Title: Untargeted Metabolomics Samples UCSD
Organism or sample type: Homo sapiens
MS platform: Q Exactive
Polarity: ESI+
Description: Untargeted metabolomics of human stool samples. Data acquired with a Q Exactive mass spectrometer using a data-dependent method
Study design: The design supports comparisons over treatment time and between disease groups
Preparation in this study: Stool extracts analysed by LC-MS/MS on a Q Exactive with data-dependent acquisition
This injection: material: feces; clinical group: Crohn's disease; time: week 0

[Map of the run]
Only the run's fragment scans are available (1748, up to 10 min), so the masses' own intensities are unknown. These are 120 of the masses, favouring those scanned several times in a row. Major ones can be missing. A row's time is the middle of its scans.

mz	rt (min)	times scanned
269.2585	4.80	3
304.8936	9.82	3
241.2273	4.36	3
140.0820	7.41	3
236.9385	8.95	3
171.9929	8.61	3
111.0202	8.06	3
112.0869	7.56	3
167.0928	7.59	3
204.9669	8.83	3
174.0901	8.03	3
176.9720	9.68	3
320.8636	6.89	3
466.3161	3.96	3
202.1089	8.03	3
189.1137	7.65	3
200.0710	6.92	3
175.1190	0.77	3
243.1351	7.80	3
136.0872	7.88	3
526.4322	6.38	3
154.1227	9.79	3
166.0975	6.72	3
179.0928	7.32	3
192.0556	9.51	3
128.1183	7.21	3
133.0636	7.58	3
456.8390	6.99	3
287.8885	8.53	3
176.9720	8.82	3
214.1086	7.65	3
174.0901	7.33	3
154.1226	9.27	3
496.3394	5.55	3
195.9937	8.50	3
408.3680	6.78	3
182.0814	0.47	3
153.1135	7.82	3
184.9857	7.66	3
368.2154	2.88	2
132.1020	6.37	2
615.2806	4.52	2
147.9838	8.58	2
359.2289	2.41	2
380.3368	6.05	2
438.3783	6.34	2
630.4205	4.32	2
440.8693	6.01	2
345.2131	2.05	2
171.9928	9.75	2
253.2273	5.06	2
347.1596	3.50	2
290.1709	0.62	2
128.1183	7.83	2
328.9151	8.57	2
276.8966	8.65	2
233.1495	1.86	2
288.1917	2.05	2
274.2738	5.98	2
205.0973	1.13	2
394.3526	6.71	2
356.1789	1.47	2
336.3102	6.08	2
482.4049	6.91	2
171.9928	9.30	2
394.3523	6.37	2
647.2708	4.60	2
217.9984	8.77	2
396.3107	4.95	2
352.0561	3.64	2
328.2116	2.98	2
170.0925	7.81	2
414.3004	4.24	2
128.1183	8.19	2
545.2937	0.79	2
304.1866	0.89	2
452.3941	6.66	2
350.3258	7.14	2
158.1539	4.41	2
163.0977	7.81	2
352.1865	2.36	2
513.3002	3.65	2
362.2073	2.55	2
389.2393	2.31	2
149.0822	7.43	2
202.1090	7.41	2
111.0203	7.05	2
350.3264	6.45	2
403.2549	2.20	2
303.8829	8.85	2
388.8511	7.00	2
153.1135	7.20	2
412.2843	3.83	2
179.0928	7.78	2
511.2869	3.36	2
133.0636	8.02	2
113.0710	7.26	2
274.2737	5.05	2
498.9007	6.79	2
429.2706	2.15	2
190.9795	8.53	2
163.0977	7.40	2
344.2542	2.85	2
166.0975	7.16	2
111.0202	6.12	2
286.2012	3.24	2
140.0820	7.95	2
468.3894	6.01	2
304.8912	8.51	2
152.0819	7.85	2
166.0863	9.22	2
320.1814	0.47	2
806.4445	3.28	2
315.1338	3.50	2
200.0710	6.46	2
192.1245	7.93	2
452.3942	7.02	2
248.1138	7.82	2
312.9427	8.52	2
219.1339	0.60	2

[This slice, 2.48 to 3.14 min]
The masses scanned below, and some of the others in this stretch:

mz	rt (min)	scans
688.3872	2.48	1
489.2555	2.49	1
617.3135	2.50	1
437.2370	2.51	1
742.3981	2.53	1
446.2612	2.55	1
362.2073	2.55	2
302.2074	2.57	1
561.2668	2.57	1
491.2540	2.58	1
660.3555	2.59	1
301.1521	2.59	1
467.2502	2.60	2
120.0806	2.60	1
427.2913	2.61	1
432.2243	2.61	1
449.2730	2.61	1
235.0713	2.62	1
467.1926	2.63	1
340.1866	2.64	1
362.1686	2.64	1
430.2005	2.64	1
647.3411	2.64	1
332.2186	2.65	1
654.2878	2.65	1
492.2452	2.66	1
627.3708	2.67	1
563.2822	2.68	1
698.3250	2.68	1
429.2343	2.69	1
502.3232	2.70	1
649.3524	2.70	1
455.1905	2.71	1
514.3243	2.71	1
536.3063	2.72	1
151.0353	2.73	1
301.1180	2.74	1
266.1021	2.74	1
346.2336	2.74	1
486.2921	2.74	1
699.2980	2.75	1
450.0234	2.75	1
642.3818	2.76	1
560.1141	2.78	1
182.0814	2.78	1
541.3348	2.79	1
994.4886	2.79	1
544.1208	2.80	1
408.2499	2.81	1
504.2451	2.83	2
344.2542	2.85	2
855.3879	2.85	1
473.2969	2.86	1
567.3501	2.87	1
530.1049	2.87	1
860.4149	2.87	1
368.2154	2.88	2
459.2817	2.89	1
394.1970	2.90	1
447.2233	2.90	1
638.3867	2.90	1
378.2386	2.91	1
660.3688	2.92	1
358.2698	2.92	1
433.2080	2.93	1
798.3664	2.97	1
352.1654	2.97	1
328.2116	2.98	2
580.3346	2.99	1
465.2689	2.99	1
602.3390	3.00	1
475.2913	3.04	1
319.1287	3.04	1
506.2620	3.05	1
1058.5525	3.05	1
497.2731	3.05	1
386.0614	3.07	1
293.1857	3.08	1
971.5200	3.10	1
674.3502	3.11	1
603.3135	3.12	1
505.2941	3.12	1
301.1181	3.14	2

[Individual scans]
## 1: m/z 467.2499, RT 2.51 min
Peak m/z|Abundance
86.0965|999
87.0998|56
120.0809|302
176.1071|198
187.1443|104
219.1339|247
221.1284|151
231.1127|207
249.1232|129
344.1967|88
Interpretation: Likely formula C22H34N4O7 ([M+H]+, ion C22H35N4O7+). Estimated probability 0.99. Likely class: Polypeptides.
Ranked candidates for C22H34N4O7 [M+H]+: CCC(C)C(NC(=O)C(NC(=O)C(N)Cc1ccccc1)C(C)O)C(=O)NC(CO)C(=O)O (in silico) 0.15; something else 0.85
Peak assignments: m/z 344.1967 C19H26N3O3+; m/z 249.1232 C13H17N2O3+; m/z 231.1127 C13H15N2O2+; m/z 221.1284 C12H17N2O2+; m/z 219.1339 C9H19N2O4+; m/z 187.1443 C9H19N2O2+; m/z 176.1071 C11H14NO+; m/z 120.0809 C8H10N+; m/z 86.0965 C5H12N+

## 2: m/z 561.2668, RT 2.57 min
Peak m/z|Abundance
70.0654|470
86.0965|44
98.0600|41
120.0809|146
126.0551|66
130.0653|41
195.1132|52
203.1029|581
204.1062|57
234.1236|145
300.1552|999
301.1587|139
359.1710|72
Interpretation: Likely formula C26H36N6O8 ([M+H]+, ion C26H37N6O8+). Estimated probability 0.99. Likely class: Polypeptides.
Ranked candidates for C26H36N6O8 [M+H]+: NC(=O)CC(N)C(=O)NC(Cc1ccccc1)C(=O)N1CCCC1C(=O)N1CCCC1C(=O)NC(CO)C(=O)O (in silico) 0.22; something else 0.78
Peak assignments: m/z 300.1552 C13H22N3O5+; m/z 234.1236 C12H16N3O2+; m/z 203.1029 C8H15N2O4+; m/z 195.1132 C10H15N2O2+; m/z 130.0653 C9H8N+; m/z 126.0551 C6H8NO2+; m/z 120.0809 C8H10N+; m/z 98.0600 C5H8NO+; m/z 86.0965 C5H12N+; m/z 70.0654 C4H8N+

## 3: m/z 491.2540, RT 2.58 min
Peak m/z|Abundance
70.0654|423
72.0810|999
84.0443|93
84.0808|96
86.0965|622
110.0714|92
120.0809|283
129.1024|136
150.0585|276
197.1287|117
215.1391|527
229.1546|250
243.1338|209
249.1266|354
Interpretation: Likely formula C21H38N4O7S ([M+H]+, ion C21H39N4O7S+). Estimated probability 0.97.
Ranked candidates for C21H38N4O7S [M+H]+: CSCCC(NC(=O)C(NC(=O)C(CCC(=O)O)NC(=O)C(N)CC(C)C)C(C)C)C(=O)O (in silico) 0.15; CCC(C)C(N)C(=O)NC(CCC(=O)O)C(=O)NC(C(=O)NC(CCSC)C(=O)O)C(C)C (in silico) 0.03; something else 0.82
Peak assignments: m/z 243.1338 C11H19N2O4+; m/z 229.1546 C11H21N2O3+; m/z 215.1391 C10H19N2O3+; m/z 197.1287 C10H17N2O2+; m/z 150.0585 C5H12NO2S+; m/z 129.1024 C6H13N2O+; m/z 120.0809 C8H10N+; m/z 110.0714 C5H8N3+; m/z 86.0965 C5H12N+; m/z 84.0808 C5H10N+; m/z 84.0443 C4H6NO+; m/z 72.0810 C4H10N+; m/z 70.0654 C4H8N+

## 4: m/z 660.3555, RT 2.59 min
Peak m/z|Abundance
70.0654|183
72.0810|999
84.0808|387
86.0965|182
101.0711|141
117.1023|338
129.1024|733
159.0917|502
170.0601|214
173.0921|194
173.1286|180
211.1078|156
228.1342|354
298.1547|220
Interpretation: Likely formula C28H49N7O11 ([M+H]+, ion C28H50N7O11+). A better scan would help confirm this. Estimated probability 0.92.
Ranked candidates for C28H49N7O11 [M+H]+: CC(C)CC(NC(=O)C(N)CO)C(=O)NC(CO)C(=O)NC(CC(C)C)C(=O)NC(CO)C(=O)N1CCCC1C(=O)NCC(=O)O 0.42; something else 0.58
Peak assignments: m/z 298.1547 C17H20N3O2+; m/z 228.1342 C10H18N3O3+; m/z 211.1078 C10H15N2O3+; m/z 173.1286 C8H17N2O2+; m/z 173.0921 C7H13N2O3+; m/z 170.0601 C11H8NO+; m/z 159.0917 C10H11N2+; m/z 129.1024 C6H13N2O+; m/z 117.1023 C5H13N2O+; m/z 101.0711 C4H9N2O+; m/z 86.0965 C5H12N+; m/z 84.0808 C5H10N+; m/z 72.0810 C4H10N+; m/z 70.0654 C4H8N+

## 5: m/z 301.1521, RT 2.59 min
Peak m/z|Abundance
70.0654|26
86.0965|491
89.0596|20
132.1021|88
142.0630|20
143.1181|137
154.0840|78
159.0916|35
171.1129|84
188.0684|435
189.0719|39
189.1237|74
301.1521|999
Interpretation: Likely formula C15H22N2O3 ([M+Na]+, ion C15H22N2NaO3+). Estimated probability 0.99. Likely class: Carboxylic acids and derivatives.
Peak assignments: m/z 301.1521 precursor; m/z 189.1237 C8H17N2O3+; m/z 188.0684 C9H11NNaO2+; m/z 171.1129 C8H15N2O2+; m/z 159.0916 C10H11N2+; m/z 154.0840 C6H13NNaO2+; m/z 143.1181 C7H15N2O+; m/z 142.0630 C8H9NNa+; m/z 132.1021 C6H14NO2+; m/z 86.0965 C5H12N+; m/z 70.0654 C4H8N+

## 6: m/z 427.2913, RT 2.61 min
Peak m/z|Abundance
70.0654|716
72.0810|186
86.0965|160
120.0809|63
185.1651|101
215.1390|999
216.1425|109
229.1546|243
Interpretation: Likely formula C21H38N4O5 ([M+H]+, ion C21H39N4O5+). Estimated probability 0.98.
Ranked candidates for C21H38N4O5 [M+H]+: CC(C)CC(NC(=O)C(N)C(C)C)C(=O)N1CCCC1C(=O)NC(C(=O)O)C(C)C 0.15; CCC(C)C(NC(=O)C(N)C(C)C)C(=O)N1CCCC1C(=O)NC(C(=O)O)C(C)C (in silico) 0.07; something else 0.78
Peak assignments: m/z 229.1546 C11H21N2O3+; m/z 215.1390 C10H19N2O3+; m/z 185.1651 C10H21N2O+; m/z 120.0809 C8H10N+; m/z 86.0965 C5H12N+; m/z 72.0810 C4H10N+; m/z 70.0654 C4H8N+

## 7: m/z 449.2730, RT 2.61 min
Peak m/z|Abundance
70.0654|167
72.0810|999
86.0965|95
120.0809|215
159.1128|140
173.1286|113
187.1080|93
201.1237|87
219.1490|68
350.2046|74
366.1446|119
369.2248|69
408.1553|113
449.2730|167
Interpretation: Elutes with scan 6, and the two masses fit one molecule, C21H38N4O5, as [M+H]+ there and [M+Na]+ here. That would make the ion C21H38N4NaO5+.
Peak assignments: m/z 449.2730 precursor; m/z 350.2046 C16H29N3NaO4+ (C5H9NO lost); m/z 219.1490 C13H19N2O+; m/z 201.1237 C9H17N2O3+; m/z 187.1080 C8H15N2O3+; m/z 173.1286 C8H17N2O2+; m/z 159.1128 C7H15N2O2+; m/z 120.0809 C8H10N+; m/z 86.0965 C5H12N+; m/z 72.0810 C4H10N+; m/z 70.0654 C4H8N+

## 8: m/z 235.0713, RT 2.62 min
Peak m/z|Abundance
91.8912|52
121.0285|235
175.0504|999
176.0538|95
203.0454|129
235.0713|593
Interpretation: Likely formula C11H10N2O4 ([M+H]+, ion C11H11N2O4+). Estimated probability 0.98.
Peak assignments: m/z 235.0713 precursor; m/z 203.0454 C10H7N2O3+ (CH4O lost); m/z 175.0504 C9H7N2O2+ (C2H4O2 lost); m/z 121.0285 C7H5O2+

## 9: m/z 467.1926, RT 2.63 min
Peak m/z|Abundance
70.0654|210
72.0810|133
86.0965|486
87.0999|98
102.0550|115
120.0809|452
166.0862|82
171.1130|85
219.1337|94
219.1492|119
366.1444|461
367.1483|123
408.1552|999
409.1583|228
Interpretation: Best ion formula, uncertain: C24H27N4O6+. Estimated probability 0.53.
Peak assignments: m/z 408.1552 C22H22N3O5+ (C2H5NO lost); m/z 366.1444 C20H20N3O4+; m/z 219.1492 C13H19N2O+; m/z 219.1337 C9H19N2O4+; m/z 171.1130 C8H15N2O2+; m/z 166.0862 C9H12NO2+; m/z 120.0809 C8H10N+; m/z 102.0550 C4H8NO2+; m/z 86.0965 C5H12N+; m/z 72.0810 C4H10N+; m/z 70.0654 C4H8N+

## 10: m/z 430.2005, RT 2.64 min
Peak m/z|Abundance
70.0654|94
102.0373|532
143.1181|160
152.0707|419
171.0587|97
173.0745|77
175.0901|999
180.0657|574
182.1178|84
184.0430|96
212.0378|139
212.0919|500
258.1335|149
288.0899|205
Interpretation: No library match. Candidate ion formulas, none certain: C19H32N3O6S+ 0.57. If right, neutral C19H31N3O6S, [M+H]+. Under C19H32N3O6S+: assigned product ions: 288.0899 C12H18NO5S+, 258.1335 C12H20NO5+, 212.0919 C10H14NO4+, 212.0378 C9H10NO3S+, 184.0430 C8H10NO2S+, 182.1178 C10H16NO2+, 180.0657 C9H10NO3+, 175.0901 C7H15N2OS+, 173.0745 C7H13N2OS+, 171.0587 C7H11N2OS+, 152.0707 C8H10NO2+, 143.1181 C7H15N2O+, 102.0373 C4H8NS+, 70.0654 C4H8N+.

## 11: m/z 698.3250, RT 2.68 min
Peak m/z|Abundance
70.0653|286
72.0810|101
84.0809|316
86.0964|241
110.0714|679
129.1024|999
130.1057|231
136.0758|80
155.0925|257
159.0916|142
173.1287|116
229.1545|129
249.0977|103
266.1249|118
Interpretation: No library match. No confident formula. Low-mass fragments fit 173.1287 C8H17N2O2+, 159.0916 C10H11N2+, 155.0925 C6H11N4O+, 136.0758 C8H10NO+, 129.1024 C6H13N2O+, 110.0714 C5H8N3+, 86.0964 C5H12N+, 84.0809 C5H10N+, 72.0810 C4H10N+, 70.0653 C4H8N+.

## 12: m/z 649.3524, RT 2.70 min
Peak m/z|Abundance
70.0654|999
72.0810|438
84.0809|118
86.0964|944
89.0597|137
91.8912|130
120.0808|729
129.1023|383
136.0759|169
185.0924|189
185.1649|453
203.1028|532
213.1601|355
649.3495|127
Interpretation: Best ion formula, uncertain: C29H50N6NaO9+. Another ion of the same compound would help confirm this. Estimated probability 0.76.
Peak assignments: m/z 649.3495 precursor; m/z 213.1601 C11H21N2O2+; m/z 203.1028 C8H15N2O4+; m/z 185.1649 C10H21N2O+; m/z 185.0924 C8H13N2O3+; m/z 136.0759 C8H10NO+; m/z 129.1023 C6H13N2O+; m/z 120.0808 C8H10N+; m/z 89.0597 C4H9O2+; m/z 86.0964 C5H12N+; m/z 84.0809 C5H10N+; m/z 72.0810 C4H10N+; m/z 70.0654 C4H8N+

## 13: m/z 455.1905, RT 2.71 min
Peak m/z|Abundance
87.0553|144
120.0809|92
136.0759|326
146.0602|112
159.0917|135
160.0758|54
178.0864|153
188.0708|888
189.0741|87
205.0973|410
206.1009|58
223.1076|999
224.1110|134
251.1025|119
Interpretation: Likely NC(CO)C(=O)NC(Cc1ccc(O)cc1)C(=O)NC(Cc1c[nH]c2ccccc12)C(=O)O or a close isomer (C23H26N4O6, [M+H]+). Estimated probability 0.73.
Peak assignments: m/z 251.1025 C12H15N2O4+; m/z 223.1076 C11H15N2O3+; m/z 205.0973 C11H13N2O2+; m/z 188.0708 C11H10NO2+; m/z 178.0864 C10H12NO2+; m/z 160.0758 C10H10NO+; m/z 159.0917 C10H11N2+; m/z 146.0602 C9H8NO+; m/z 136.0759 C8H10NO+; m/z 120.0809 C8H10N+; m/z 87.0553 C3H7N2O+

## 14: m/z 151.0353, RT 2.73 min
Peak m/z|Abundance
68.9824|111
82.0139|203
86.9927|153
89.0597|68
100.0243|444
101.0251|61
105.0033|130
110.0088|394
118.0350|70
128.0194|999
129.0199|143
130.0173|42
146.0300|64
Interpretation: Reads as magnesium adduct ion (MgC5H7N2O2+). Estimated probability 0.79.

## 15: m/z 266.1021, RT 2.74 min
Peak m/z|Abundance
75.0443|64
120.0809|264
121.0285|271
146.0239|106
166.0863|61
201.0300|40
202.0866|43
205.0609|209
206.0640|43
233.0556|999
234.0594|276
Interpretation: Best ion formula, uncertain: C13H16NO5+. A better scan would help confirm this. Much of the strong signal is not assigned to this ion.

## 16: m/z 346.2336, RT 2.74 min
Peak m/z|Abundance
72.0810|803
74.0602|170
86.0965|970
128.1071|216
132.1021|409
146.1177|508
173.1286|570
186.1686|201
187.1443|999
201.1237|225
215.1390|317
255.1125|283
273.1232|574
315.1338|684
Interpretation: Best ion formula, uncertain: C16H32N3O5+. Estimated probability 0.63.
Ranked candidates for C16H31N3O5 [M+H]+: Thr-Ile-Ile, CCC(C)C(NC(=O)C(NC(=O)C(N)C(C)O)C(C)CC)C(=O)O 0.22; Thr-Leu-Leu, CC(C)CC(NC(=O)C(CC(C)C)NC(=O)C(N)C(C)O)C(=O)O 0.08; Thr-Leu-Ile, CCC(C)C(NC(=O)C(CC(C)C)NC(=O)C(N)C(C)O)C(=O)O 0.07; Thr-Ile-Leu, CCC(C)C(NC(=O)C(N)C(C)O)C(=O)NC(CC(C)C)C(=O)O 0.05; something else 0.58
Peak assignments: m/z 215.1390 C10H19N2O3+; m/z 201.1237 C9H17N2O3+; m/z 187.1443 C9H19N2O2+; m/z 173.1286 C8H17N2O2+; m/z 146.1177 C7H16NO2+; m/z 132.1021 C6H14NO2+; m/z 128.1071 C7H14NO+; m/z 86.0965 C5H12N+; m/z 74.0602 C3H8NO+; m/z 72.0810 C4H10N+

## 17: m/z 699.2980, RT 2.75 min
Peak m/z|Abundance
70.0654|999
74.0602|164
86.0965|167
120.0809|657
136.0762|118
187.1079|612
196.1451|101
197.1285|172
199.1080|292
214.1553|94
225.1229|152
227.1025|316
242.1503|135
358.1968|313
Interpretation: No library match. No confident formula. Low-mass fragments fit 136.0762 C8H10NO+, 120.0809 C8H10N+, 86.0965 C5H12N+, 74.0602 C3H8NO+, 70.0654 C4H8N+.

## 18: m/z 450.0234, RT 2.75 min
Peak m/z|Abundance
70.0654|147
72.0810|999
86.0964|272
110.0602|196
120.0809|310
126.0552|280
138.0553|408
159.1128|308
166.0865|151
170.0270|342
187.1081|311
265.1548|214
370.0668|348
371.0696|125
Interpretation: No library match. Candidate ion formulas, none certain: C17H12N3O10S+ 0.29. Precursor loses SO3 to 370.0668. Low-mass fragments fit 166.0865 C9H12NO2+, 159.1128 C7H15N2O2+, 138.0553 C7H8NO2+, 126.0552 C6H8NO2+, 120.0809 C8H10N+, 110.0602 C6H8NO+, 86.0964 C5H12N+, 72.0810 C4H10N+, 70.0654 C4H8N+.

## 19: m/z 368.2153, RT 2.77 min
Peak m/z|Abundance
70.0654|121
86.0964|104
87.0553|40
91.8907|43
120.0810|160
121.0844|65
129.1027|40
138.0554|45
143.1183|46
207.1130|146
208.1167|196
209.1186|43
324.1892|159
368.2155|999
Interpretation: Best ion formula, uncertain: C16H31N3NaO5+. A better scan would help confirm this. Estimated probability 0.75.
Peak assignments: m/z 368.2155 precursor; m/z 324.1892 C14H27N3NaO4+ (C2H4O lost); m/z 143.1183 C7H15N2O+; m/z 138.0554 C7H8NO2+; m/z 129.1027 C6H13N2O+; m/z 120.0810 C8H10N+; m/z 87.0553 C3H7N2O+; m/z 86.0964 C5H12N+; m/z 70.0654 C4H8N+

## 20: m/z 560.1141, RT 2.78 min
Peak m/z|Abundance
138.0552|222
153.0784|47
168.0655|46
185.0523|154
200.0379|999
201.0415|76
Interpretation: Best ion formula, uncertain: C22H24F2N3O10S+. Estimated probability 0.75.
Peak assignments: m/z 185.0523 C8H7F2N2O+

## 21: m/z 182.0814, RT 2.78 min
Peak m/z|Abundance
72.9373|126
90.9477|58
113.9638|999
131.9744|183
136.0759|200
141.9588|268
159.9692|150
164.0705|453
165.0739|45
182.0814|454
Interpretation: Best ion formula, uncertain: C9H12NO3+. Much of the strong signal is not assigned to this ion.

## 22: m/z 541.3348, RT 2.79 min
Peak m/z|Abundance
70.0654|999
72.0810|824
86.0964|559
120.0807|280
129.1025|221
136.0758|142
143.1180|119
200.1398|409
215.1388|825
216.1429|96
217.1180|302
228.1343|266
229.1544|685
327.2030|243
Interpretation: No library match. No confident formula. Low-mass fragments fit 143.1180 C7H15N2O+, 136.0758 C8H10NO+, 129.1025 C6H13N2O+, 120.0807 C8H10N+, 86.0964 C5H12N+, 72.0810 C4H10N+, 70.0654 C4H8N+.

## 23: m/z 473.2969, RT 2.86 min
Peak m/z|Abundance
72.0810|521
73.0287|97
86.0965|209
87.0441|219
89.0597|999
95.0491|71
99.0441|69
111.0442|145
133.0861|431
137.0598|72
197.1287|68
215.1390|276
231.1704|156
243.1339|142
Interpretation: Likely formula C22H40N4O7 ([M+H]+, ion C22H41N4O7+). A better scan would help confirm this. Estimated probability 0.86.
Peak assignments: m/z 243.1339 C11H19N2O4+; m/z 231.1704 C11H23N2O3+; m/z 215.1390 C10H19N2O3+; m/z 197.1287 C10H17N2O2+; m/z 137.0598 C8H9O2+; m/z 133.0861 C6H13O3+; m/z 111.0442 C6H7O2+; m/z 99.0441 C5H7O2+; m/z 95.0491 C6H7O+; m/z 89.0597 C4H9O2+; m/z 87.0441 C4H7O2+; m/z 86.0965 C5H12N+; m/z 73.0287 C3H5O2+; m/z 72.0810 C4H10N+

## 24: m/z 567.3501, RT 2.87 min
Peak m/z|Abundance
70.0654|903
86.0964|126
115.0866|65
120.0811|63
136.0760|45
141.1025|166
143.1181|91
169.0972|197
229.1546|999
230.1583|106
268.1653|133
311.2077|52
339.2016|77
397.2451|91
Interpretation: Best ion formula, uncertain: C27H47N6O7+. Estimated probability 0.62.
Ranked candidates for C27H46N6O7 [M+H]+: CCC(C)C(N)C(=O)N1CCCC1C(=O)NC(CCC(N)=O)C(=O)N1CCCC1C(=O)NC(C(=O)O)C(C)CC (in silico) 0.13; CC(C)CC(NC(=O)C(C)NC(=O)C1CCCN1C(=O)C(C)NC(=O)C(N)C(C)C)C(=O)N1CCCC1C(=O)O 0.03; something else 0.84
Peak assignments: m/z 397.2451 C19H33N4O5+; m/z 311.2077 C15H27N4O3+; m/z 268.1653 C13H22N3O3+; m/z 229.1546 C11H21N2O3+; m/z 169.0972 C8H13N2O2+; m/z 143.1181 C7H15N2O+; m/z 141.1025 C7H13N2O+; m/z 136.0760 C8H10NO+; m/z 120.0811 C8H10N+; m/z 115.0866 C5H11N2O+; m/z 86.0964 C5H12N+; m/z 70.0654 C4H8N+

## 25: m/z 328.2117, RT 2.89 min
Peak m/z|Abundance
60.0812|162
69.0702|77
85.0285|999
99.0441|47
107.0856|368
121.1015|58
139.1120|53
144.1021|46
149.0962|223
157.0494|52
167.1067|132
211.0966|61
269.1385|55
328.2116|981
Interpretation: CAR 10:2;O, C17H29NO5, [M+H]+; acylcarnitine by its class-specific fragments. Only the carbons, unsaturation and extra oxygens of the chain are known.
Peak assignments: m/z 328.2116 precursor; m/z 269.1385 C14H21O5+ (C3H9N lost); m/z 211.0966 C11H15O4+; m/z 167.1067 C10H15O2+; m/z 157.0494 C7H9O4+; m/z 149.0962 C10H13O+; m/z 144.1021 C7H14NO2+; m/z 139.1120 C9H15O+; m/z 121.1015 C9H13+; m/z 107.0856 C8H11+; m/z 99.0441 C5H7O2+; m/z 85.0285 C4H5O2+; m/z 69.0702 C5H9+; m/z 60.0812 C3H10N+

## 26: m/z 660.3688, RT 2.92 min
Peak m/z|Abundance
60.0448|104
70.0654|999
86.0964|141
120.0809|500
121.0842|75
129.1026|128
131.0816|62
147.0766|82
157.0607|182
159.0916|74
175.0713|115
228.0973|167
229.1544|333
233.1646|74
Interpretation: Likely formula C30H51N7O8 ([M+Na]+, ion C30H51N7NaO8+). Another ion of the same compound would help confirm this. Estimated probability 0.86.
Peak assignments: m/z 233.1646 C14H21N2O+; m/z 229.1544 C11H21N2O3+; m/z 159.0916 C10H11N2+; m/z 157.0607 C6H9N2O3+; m/z 147.0766 C5H11N2O3+; m/z 131.0816 C5H11N2O2+; m/z 129.1026 C6H13N2O+; m/z 120.0809 C8H10N+; m/z 86.0964 C5H12N+; m/z 70.0654 C4H8N+; m/z 60.0448 C2H6NO+

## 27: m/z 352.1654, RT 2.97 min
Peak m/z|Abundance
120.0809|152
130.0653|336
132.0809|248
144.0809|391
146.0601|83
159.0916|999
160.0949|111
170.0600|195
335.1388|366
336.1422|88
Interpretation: Level 2: Trp-Phe | C20H21N3O3 | [M+H]+ | c1ccccc1CC(NC(=O)C(N)Cc1c[nH]c2ccccc12)C(=O)O.
Peak assignments: m/z 335.1388 C20H19N2O3+ (NH3 lost); m/z 170.0600 C11H8NO+; m/z 159.0916 C10H11N2+ tryptophan immonium; m/z 146.0601 C9H8NO+; m/z 144.0809 C10H10N+; m/z 132.0809 C9H10N+; m/z 130.0653 C9H8N+ indolylmethyl (quinolinium); m/z 120.0809 C8H10N+ phenylalanine immonium

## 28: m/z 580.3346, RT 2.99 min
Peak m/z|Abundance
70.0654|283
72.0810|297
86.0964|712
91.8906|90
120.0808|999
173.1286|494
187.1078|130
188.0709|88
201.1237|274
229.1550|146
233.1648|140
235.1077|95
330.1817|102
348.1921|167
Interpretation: Best ion formula, uncertain: C28H46N5O8+. Another ion of the same compound would help confirm this. Estimated probability 0.65.
Peak assignments: m/z 348.1921 C18H26N3O4+; m/z 330.1817 C18H24N3O3+; m/z 235.1077 C12H15N2O3+; m/z 233.1648 C14H21N2O+; m/z 229.1550 C11H21N2O3+; m/z 201.1237 C9H17N2O3+; m/z 188.0709 C11H10NO2+; m/z 187.1078 C8H15N2O3+; m/z 173.1286 C8H17N2O2+; m/z 120.0808 C8H10N+; m/z 86.0964 C5H12N+; m/z 72.0810 C4H10N+; m/z 70.0654 C4H8N+

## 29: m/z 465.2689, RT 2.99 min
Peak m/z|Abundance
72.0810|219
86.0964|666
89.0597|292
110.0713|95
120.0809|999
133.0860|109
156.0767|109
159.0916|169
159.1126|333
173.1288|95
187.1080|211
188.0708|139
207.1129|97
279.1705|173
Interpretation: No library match. No confident formula. Low-mass fragments fit 173.1288 C8H17N2O2+, 159.1126 C7H15N2O2+, 159.0916 C10H11N2+, 156.0767 C6H10N3O2+, 133.0860 C6H13O3+, 120.0809 C8H10N+, 110.0713 C5H8N3+, 89.0597 C4H9O2+, 86.0964 C5H12N+, 72.0810 C4H10N+.

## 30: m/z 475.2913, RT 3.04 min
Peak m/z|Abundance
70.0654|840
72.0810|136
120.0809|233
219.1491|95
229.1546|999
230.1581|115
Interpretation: Ion formula C25H39N4O5+; adduct and structure open. Estimated probability 1.00. Likely class: Polypeptides.
Peak assignments: m/z 229.1546 C11H21N2O3+; m/z 219.1491 C13H19N2O+; m/z 120.0809 C8H10N+; m/z 72.0810 C4H10N+; m/z 70.0654 C4H8N+

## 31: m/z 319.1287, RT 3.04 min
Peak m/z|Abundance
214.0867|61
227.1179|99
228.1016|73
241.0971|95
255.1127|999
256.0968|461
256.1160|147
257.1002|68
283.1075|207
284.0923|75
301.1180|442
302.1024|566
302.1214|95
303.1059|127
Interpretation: Likely formula C16H18N2O5 ([M+H]+, ion C16H19N2O5+). Estimated probability 0.89.
Ranked candidates for C16H18N2O5 [M+H]+: C=CC1=C(C)C(=O)NC1=CC1(O)NC(=O)C(CCC(=O)O)=C1C 0.16; C=CC1=C(C)C(=O)NC1(O)C=C1NC(=O)C(CCC(=O)O)=C1C 0.15; C=CC1=C(C)C(O)(C=C2NC(=O)C(CCC(=O)O)=C2C)NC1=O 0.12; C=CC1=C(C)C(=CC2(O)NC(=O)C(CCC(=O)O)=C2C)NC1=O 0.12; something else 0.45
Peak assignments: m/z 302.1024 C16H16NO5+ (NH3 lost); m/z 301.1180 C16H17N2O4+ (H2O lost); m/z 284.0923 C16H14NO4+ (H2O + NH3 lost); m/z 283.1075 C16H15N2O3+ (2 H2O lost); m/z 256.0968 C15H14NO3+ (CH5NO2 lost); m/z 255.1127 C15H15N2O2+ (CH2O2 + H2O lost); m/z 241.0971 C14H13N2O2+ (C2H6O3 lost); m/z 228.1016 C14H14NO2+ (C2H5NO3 lost); m/z 227.1179 C14H15N2O+ (C2H4O4 lost); m/z 214.0867 C13H12NO2+

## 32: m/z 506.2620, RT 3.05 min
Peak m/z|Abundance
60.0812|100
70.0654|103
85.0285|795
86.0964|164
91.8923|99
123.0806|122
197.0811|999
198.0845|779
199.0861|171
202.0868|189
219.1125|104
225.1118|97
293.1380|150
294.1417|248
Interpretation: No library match. No confident formula. Low-mass fragments fit 123.0806 C8H11O+, 86.0964 C5H12N+, 85.0285 C4H5O2+, 70.0654 C4H8N+, 60.0812 C3H10N+.

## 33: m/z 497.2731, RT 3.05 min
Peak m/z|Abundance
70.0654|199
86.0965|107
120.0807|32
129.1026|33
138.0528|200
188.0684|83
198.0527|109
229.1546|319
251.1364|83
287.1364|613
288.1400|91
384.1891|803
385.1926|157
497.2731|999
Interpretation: Likely formula C25H38N4O5 ([M+Na]+, ion C25H38N4NaO5+). Estimated probability 0.98.
Ranked candidates for C25H38N4O5 [M+Na]+: CCC(C)C(NC(=O)C1CCCN1C(=O)C(Cc1ccccc1)NC(=O)C(N)C(C)C)C(=O)O (in silico) 0.07; CC(C)CC(NC(=O)C1CCCN1C(=O)C(Cc1ccccc1)NC(=O)C(N)C(C)C)C(=O)O (in silico) 0.06; something else 0.87
Peak assignments: m/z 497.2731 precursor; m/z 384.1891 C19H27N3NaO4+; m/z 287.1364 C14H20N2NaO3+; m/z 251.1364 C11H20N2NaO3+; m/z 229.1546 C11H21N2O3+; m/z 198.0527 C10H9NNaO2+; m/z 188.0684 C9H11NNaO2+; m/z 138.0528 C5H9NNaO2+; m/z 129.1026 C6H13N2O+; m/z 120.0807 C8H10N+; m/z 86.0965 C5H12N+; m/z 70.0654 C4H8N+

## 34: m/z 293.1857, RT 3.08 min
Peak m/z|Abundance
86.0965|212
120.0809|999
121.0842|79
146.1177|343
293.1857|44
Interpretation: Likely formula C16H24N2O3 ([M+H]+, ion C16H25N2O3+). Estimated probability 0.99.
Ranked candidates for C16H24N2O3 [M+H]+: COC(=O)C(CC(C)C)NC(=O)C(N)Cc1ccccc1 0.46; COC(=O)C(Cc1ccccc1)NC(=O)C(N)CC(C)C 0.07; CCC(C)C(NC(=O)C(N)Cc1ccccc1)C(=O)OC (in silico) 0.03; something else 0.44
Peak assignments: m/z 293.1857 precursor; m/z 146.1177 C7H16NO2+; m/z 120.0809 C8H10N+; m/z 86.0965 C5H12N+

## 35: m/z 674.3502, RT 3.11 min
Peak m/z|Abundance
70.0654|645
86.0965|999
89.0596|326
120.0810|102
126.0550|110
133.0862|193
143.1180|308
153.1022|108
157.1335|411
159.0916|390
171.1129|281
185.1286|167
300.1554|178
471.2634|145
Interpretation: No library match. Candidate ion formulas, none certain: C32H48N7O9+ 0.13. Low-mass fragments fit 171.1129 C8H15N2O2+, 159.0916 C10H11N2+, 157.1335 C8H17N2O+, 153.1022 C8H13N2O+, 143.1180 C7H15N2O+, 133.0862 C6H13O3+, 126.0550 C6H8NO2+, 120.0810 C8H10N+, 89.0596 C4H9O2+, 86.0965 C5H12N+, 70.0654 C4H8N+.

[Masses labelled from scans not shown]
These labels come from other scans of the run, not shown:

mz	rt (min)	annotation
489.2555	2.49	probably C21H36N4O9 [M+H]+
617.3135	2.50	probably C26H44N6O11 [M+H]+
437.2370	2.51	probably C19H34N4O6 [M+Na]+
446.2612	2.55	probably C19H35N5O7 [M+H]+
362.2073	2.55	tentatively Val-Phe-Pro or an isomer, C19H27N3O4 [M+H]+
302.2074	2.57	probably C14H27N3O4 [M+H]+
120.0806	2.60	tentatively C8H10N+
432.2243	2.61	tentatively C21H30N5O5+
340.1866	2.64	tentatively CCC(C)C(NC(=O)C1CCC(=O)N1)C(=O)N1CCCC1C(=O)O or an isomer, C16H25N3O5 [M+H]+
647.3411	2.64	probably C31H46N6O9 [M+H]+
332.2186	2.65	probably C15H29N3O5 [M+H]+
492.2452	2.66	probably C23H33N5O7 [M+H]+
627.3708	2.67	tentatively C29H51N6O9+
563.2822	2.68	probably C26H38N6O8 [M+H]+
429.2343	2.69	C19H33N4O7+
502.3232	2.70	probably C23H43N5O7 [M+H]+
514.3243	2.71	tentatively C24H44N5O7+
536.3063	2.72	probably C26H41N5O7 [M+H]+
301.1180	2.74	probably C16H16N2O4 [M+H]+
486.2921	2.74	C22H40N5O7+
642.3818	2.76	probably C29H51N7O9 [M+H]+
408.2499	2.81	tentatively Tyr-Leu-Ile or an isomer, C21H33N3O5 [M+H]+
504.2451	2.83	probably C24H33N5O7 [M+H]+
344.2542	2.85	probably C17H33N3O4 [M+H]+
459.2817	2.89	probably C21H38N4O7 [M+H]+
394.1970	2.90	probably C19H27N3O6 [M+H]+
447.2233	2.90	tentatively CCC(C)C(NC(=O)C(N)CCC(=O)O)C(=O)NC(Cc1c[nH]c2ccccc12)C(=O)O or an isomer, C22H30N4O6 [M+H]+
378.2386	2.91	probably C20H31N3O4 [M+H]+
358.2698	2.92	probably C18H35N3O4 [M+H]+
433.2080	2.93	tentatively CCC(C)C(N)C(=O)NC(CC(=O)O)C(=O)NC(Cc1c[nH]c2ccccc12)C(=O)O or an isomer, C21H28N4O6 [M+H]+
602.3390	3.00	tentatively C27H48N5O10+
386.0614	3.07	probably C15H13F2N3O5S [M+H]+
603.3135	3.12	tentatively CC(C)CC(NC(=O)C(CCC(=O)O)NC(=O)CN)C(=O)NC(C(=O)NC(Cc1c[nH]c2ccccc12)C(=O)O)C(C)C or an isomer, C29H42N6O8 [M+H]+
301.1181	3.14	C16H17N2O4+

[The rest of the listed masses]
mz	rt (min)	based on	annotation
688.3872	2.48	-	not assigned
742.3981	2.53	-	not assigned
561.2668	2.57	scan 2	probably C26H36N6O8 [M+H]+
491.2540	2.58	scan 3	probably C21H38N4O7S [M+H]+
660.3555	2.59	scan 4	probably C28H49N7O11 [M+H]+
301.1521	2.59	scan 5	probably C15H22N2O3 [M+Na]+
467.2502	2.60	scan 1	probably C22H34N4O7 [M+H]+
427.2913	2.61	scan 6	probably C21H38N4O5 [M+H]+
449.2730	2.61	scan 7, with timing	probably [M+Na]+ of the molecule that gives 427.2913 (C21H38N4O5)
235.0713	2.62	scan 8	probably C11H10N2O4 [M+H]+
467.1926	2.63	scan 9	tentatively C24H27N4O6+
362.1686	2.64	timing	probably [M+Na]+ of the molecule that gives 340.1866 (tentatively CCC(C)C(NC(=O)C1CCC(=O)N1)C(=O)N1CCCC1C(=O)O or an isomer)
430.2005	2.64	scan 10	not assigned
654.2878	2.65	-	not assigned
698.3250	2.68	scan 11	not assigned
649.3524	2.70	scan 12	tentatively C29H50N6NaO9+
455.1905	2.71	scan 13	likely NC(CO)C(=O)NC(Cc1ccc(O)cc1)C(=O)NC(Cc1c[nH]c2ccccc12)C(=O)O or an isomer, C23H26N4O6 [M+H]+
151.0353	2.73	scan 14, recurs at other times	probably a magnesium adduct ion (perhaps background, or a peak's tail)
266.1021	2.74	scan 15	tentatively C13H16NO5+ (the spectrum may be mixed)
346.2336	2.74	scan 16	tentatively C16H32N3O5+
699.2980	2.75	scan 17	not assigned
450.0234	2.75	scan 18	not assigned
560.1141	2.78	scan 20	tentatively C22H24F2N3O10S+
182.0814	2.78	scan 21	tentatively C9H12NO3+ (the spectrum may be mixed)
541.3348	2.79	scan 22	not assigned
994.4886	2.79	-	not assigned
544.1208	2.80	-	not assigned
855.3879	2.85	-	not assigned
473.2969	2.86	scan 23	probably C22H40N4O7 [M+H]+
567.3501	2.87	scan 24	tentatively C27H47N6O7+
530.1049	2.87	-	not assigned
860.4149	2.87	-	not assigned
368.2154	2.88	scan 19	tentatively C16H31N3NaO5+
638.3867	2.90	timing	probably [M+H]+ of the molecule that gives 660.3688 (C30H51N7O8)
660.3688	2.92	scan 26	probably C30H51N7O8 [M+Na]+
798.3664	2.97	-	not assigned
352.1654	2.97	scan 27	putatively Trp-Phe, C20H21N3O3 [M+H]+
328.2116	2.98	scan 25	CAR 10:2;O, C17H29NO5 [M+H]+
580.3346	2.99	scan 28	tentatively C28H46N5O8+
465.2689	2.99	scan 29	not assigned
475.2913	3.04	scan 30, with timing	probably [M+H]+ of the molecule that gives 497.2731 (C25H38N4O5)
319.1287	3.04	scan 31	probably C16H18N2O5 [M+H]+
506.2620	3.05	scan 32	not assigned
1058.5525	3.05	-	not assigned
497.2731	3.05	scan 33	probably C25H38N4O5 [M+Na]+
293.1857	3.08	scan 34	probably C16H24N2O3 [M+H]+
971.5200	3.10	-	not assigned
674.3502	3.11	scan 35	not assigned
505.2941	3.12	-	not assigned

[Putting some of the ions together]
- At 2.61 min, 2 masses probably come from one molecule, C21H38N4O5: 427.2913 [M+H]+ and 449.2730 [M+Na]+.
- At 2.64 min, 2 masses probably come from one molecule, tentatively CCC(C)C(NC(=O)C1CCC(=O)N1)C(=O)N1CCCC1C(=O)O or an isomer (C16H25N3O5): 340.1866 [M+H]+ and 362.1686 [M+Na]+.
- At 2.92 min, 2 masses probably come from one molecule, C30H51N7O8: 660.3688 [M+Na]+ and 638.3867 [M+H]+.
- At 3.05 min, 2 masses probably come from one molecule, C25H38N4O5: 497.2731 [M+Na]+ and 475.2913 [M+H]+.